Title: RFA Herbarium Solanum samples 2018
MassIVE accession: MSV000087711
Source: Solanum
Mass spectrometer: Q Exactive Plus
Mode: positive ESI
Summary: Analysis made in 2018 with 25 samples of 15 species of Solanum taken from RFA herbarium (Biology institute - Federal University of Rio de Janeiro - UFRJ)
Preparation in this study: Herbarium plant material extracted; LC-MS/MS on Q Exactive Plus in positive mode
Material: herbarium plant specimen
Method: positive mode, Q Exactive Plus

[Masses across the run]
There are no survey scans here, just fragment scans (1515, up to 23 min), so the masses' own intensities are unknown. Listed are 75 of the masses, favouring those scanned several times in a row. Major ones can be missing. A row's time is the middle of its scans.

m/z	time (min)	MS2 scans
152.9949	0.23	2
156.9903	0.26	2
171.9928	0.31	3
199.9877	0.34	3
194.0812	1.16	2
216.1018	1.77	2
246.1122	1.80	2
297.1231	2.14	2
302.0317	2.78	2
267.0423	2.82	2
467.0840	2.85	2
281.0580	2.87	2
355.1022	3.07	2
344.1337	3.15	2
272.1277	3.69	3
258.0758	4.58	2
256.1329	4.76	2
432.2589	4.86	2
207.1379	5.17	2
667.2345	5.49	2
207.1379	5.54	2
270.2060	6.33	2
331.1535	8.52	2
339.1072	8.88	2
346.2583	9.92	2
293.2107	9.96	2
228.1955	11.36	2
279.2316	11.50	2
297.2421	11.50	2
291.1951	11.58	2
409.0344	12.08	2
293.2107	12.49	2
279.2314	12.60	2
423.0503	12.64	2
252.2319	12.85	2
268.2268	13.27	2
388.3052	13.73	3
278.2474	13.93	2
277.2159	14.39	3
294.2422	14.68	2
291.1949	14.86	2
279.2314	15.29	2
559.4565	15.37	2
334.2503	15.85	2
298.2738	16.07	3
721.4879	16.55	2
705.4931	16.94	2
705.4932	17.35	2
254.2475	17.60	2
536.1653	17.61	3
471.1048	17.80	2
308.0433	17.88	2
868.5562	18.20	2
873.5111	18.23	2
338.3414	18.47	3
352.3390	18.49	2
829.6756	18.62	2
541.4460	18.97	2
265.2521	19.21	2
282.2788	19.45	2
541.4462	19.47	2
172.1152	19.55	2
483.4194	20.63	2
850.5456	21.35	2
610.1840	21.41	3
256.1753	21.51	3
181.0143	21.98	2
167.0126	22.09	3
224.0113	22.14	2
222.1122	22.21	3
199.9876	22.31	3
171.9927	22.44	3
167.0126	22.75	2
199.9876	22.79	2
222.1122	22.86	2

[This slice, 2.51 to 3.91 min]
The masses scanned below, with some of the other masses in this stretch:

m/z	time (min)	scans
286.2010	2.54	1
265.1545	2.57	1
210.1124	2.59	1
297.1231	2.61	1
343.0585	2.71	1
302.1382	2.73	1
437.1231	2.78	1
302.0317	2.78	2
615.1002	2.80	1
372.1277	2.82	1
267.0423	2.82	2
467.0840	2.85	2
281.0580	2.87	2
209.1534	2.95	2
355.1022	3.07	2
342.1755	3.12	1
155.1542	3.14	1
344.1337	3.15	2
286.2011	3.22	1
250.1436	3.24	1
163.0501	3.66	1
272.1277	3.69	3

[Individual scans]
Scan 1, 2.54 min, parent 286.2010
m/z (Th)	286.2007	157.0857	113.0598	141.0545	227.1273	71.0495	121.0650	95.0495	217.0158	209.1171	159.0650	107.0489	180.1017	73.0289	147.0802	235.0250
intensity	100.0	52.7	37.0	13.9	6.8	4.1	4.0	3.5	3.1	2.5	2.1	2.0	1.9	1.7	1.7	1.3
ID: The ion is C15H28NO4+. Estimated probability 0.99.
Annotated peaks: 71.0495: C4H7O+; 95.0495: C6H7O+; 113.0598: C6H9O2+; 121.0650: C8H9O+; 141.0545: C7H9O3+; 157.0857: C8H13O3+; 159.0650: C7H11O4+; 209.1171: C12H17O3+; 227.1273: C12H19O4+ (loss of C3H9N); 286.2007: precursor

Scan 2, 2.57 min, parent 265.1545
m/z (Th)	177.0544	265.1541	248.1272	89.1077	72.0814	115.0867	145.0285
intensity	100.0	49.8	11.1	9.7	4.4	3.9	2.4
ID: [M+H]+, C14H20N2O3, COc1cc(C=CC(=O)NCCCCN)ccc1O, Feruloylputrescine [level 2]. (Cinnamic acids and derivatives).
Annotated peaks: 72.0814: C4H10N+ (piece *CCCCN); 89.1077: C4H13N2+ (piece *NCCCCN); 115.0867: C5H11N2O+ (piece *C(=O)NCCCCN); 145.0285: C9H5O2+; 177.0544: C10H9O3+ feruloyl acylium; 248.1272: C14H18NO3+ (loss of NH3); 265.1541: precursor

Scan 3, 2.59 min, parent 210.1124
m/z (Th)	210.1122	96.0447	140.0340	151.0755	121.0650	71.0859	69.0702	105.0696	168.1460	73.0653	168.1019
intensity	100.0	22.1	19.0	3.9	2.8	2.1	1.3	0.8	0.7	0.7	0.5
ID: The ion is C11H16NO3+. Estimated probability 0.98.
Annotated peaks: 69.0702: C5H9+; 71.0859: C5H11+; 96.0447: C5H6NO+; 121.0650: C8H9O+ (loss of C3H7NO2); 140.0340: C6H6NO3+ (loss of C5H10); 151.0755: C9H11O2+ (loss of C2H5NO); 210.1122: precursor

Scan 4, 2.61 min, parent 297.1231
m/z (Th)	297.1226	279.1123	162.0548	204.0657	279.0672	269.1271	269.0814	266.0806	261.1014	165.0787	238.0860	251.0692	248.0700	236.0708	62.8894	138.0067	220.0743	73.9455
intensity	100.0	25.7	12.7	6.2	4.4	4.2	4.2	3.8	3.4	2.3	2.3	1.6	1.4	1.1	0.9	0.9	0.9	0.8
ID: Likely formula C17H16N2O3 ([M+H]+, ion C17H17N2O3+). Estimated probability 0.79.
Annotated peaks: 162.0548: C9H8NO2+; 204.0657: C11H10NO3+ (loss of C6H7N); 236.0708: C15H10NO2+ (loss of C2H7NO); 238.0860: C15H12NO2+ (loss of C2H5NO); 248.0700: C16H10NO2+; 251.0692: C16H11O3+ (loss of CH6N2); 261.1014: C17H13N2O+ (loss of 2 H2O); 266.0806: C16H12NO3+ (loss of CH5N); 279.1123: C17H15N2O2+ (loss of H2O); 297.1226: precursor

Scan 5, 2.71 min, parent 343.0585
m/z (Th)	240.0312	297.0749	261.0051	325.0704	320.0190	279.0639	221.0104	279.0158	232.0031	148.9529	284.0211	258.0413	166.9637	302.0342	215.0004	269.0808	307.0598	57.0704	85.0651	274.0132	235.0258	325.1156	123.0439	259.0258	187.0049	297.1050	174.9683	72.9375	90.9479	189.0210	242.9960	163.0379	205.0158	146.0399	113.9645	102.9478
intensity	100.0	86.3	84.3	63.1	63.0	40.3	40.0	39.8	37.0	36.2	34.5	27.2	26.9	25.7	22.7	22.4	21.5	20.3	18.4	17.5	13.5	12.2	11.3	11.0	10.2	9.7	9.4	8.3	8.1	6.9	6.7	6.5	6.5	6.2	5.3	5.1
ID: Likely iron adduct ion: FeC12H19N2O6+. Estimated probability 0.53.

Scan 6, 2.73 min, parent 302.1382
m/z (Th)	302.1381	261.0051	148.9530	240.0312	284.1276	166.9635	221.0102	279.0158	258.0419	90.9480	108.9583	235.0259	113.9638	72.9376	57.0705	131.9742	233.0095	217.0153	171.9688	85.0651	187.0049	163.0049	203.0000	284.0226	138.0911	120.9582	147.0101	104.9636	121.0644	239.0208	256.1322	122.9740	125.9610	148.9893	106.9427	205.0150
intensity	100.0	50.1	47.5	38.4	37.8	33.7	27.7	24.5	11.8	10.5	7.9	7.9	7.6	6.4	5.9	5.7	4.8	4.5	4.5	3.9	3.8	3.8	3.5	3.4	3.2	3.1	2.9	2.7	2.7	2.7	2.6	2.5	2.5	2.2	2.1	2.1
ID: Likely formula C17H19NO4 ([M+H]+, ion C17H20NO4+). Much of the strong signal is not assigned to this ion.

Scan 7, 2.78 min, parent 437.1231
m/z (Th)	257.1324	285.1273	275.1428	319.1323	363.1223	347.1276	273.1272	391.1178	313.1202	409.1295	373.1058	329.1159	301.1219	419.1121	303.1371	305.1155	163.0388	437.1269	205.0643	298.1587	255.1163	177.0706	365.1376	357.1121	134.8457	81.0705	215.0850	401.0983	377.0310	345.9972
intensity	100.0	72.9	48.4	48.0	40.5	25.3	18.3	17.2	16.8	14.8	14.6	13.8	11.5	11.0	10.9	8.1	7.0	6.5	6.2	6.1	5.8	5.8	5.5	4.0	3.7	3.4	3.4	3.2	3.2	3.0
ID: Precursor ion composition C24H21O8+; no structure assigned.
Annotated peaks: 163.0388: C9H7O3+; 177.0706: C14H9+; 205.0643: C15H9O+; 255.1163: C20H15+; 257.1324: C20H17+; 273.1272: C20H17O+; 275.1428: C20H19O+; 285.1273: C21H17O+; 301.1219: C21H17O2+; 303.1371: C21H19O2+; 319.1323: C21H19O3+; 347.1276: C22H19O4+ (loss of C2H2O4); 357.1121: C23H17O4+ (loss of CH4O4); 363.1223: C22H19O5+ (loss of C2H2O3); 365.1376: C22H21O5+ (loss of C2O3); 373.1058: C23H17O5+ (loss of CH2O2 + H2O); 391.1178: C23H19O6+ (loss of CH2O2); 419.1121: C24H19O7+ (loss of H2O); 437.1269: precursor

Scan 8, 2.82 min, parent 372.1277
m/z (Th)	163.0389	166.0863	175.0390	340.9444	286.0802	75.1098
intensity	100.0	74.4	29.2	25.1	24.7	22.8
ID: By mass alone: 166.0863 C9H12NO2+. Ranked ion formulas (unconfirmed): C16H21F2N3O3P+, score 0.82. If right, neutral C16H20F2N3O3P, [M+H]+.

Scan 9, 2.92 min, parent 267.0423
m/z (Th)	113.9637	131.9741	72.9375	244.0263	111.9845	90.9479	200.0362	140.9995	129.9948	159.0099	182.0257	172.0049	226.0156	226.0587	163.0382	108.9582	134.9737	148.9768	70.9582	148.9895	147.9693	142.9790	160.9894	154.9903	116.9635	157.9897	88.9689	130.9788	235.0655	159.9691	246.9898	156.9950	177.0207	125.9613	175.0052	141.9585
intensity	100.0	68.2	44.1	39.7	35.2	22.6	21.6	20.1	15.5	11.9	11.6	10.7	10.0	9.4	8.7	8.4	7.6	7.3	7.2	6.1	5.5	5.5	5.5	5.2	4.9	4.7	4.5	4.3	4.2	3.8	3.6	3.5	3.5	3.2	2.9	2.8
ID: Likely iron adduct ion: FeC10H15N2O3+. Estimated probability 0.90.

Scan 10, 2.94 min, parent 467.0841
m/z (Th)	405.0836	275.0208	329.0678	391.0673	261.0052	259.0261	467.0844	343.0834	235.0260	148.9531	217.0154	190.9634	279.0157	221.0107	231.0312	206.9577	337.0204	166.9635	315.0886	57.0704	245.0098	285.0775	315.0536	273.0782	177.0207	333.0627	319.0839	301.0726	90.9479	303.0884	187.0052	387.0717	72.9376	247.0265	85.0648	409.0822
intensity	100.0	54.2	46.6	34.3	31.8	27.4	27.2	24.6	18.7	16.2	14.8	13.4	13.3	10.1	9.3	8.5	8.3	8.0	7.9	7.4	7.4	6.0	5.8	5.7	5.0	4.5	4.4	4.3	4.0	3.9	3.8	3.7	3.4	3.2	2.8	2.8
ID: Likely iron adduct ion: FeC16H27O12+. Estimated probability 0.79.

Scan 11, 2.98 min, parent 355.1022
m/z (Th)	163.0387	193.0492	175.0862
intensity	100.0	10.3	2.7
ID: Likely formula C16H18O9 ([M+H]+, ion C16H19O9+). Estimated probability 0.77.
Annotated peaks: 163.0387: C9H7O3+; 193.0492: C10H9O4+
Candidates for C16H18O9 [M+H]+, with the chance of each: Chlorogenic Acid, O=C(C=Cc1ccc(O)c(O)c1)OC1CC(O)(C(=O)O)CC(O)C1O, p=0.34; none of these, p=0.66

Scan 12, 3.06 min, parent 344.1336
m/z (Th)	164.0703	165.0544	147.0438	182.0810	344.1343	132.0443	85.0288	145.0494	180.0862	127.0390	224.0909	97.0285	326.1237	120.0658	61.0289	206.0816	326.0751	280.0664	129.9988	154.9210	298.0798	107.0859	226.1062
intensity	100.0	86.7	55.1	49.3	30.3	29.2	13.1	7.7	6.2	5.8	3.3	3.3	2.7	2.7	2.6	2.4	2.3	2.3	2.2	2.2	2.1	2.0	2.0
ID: The ion is C15H22NO8+. Estimated probability 0.99.
Annotated peaks: 85.0288: C4H5O2+; 127.0390: C6H7O3+; 132.0443: C8H6NO+; 145.0494: C6H9O4+; 147.0438: C9H7O2+; 164.0703: C9H10NO2+; 165.0544: C9H9O3+; 180.0862: C6H14NO5+; 182.0810: C9H12NO3+; 344.1343: precursor

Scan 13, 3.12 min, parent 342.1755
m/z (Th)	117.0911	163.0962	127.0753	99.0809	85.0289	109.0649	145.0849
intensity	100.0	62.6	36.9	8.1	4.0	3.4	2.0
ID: Likely formula C13H24O9 ([M+NH4]+, ion C13H28NO9+). Estimated probability 0.98. Likely class: Fatty Acyls.
Annotated peaks: 99.0809: C6H11O+; 117.0911: C6H13O2+; 127.0753: C7H11O2+; 163.0962: C7H15O4+

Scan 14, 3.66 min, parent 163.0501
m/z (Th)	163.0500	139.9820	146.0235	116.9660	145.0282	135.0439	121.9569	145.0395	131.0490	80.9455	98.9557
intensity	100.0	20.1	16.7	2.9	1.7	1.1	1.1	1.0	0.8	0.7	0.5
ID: The ion is C8H7N2O2+.

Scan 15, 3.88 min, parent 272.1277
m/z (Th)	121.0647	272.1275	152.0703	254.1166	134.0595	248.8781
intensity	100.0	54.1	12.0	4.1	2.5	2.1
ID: The ion is C16H18NO3+. Estimated probability 1.00. Likely class: Phenols.
Annotated peaks: 121.0647: C8H9O+; 152.0703: C8H10NO2+; 254.1166: C16H16NO2+ (loss of H2O); 272.1275: precursor

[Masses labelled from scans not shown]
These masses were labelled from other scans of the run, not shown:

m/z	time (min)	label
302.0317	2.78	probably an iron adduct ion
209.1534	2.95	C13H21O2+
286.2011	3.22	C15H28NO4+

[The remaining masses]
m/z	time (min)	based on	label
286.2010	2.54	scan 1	C15H28NO4+
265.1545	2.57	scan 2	putatively Feruloylputrescine, C14H20N2O3 [M+H]+
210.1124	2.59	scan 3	C11H16NO3+
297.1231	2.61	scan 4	probably C17H16N2O3 [M+H]+
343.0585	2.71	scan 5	probably an iron adduct ion
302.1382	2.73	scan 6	probably C17H19NO4 [M+H]+ (the spectrum may be mixed)
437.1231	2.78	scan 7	C24H21O8+
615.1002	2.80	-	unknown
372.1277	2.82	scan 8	unknown
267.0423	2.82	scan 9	probably an iron adduct ion
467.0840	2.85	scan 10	probably an iron adduct ion
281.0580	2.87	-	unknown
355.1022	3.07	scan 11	probably C16H18O9 [M+H]+
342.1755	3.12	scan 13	probably C13H24O9 [M+NH4]+
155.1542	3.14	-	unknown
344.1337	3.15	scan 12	C15H22NO8+
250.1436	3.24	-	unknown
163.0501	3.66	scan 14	probably C8H7N2O2+
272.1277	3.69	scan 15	C16H18NO3+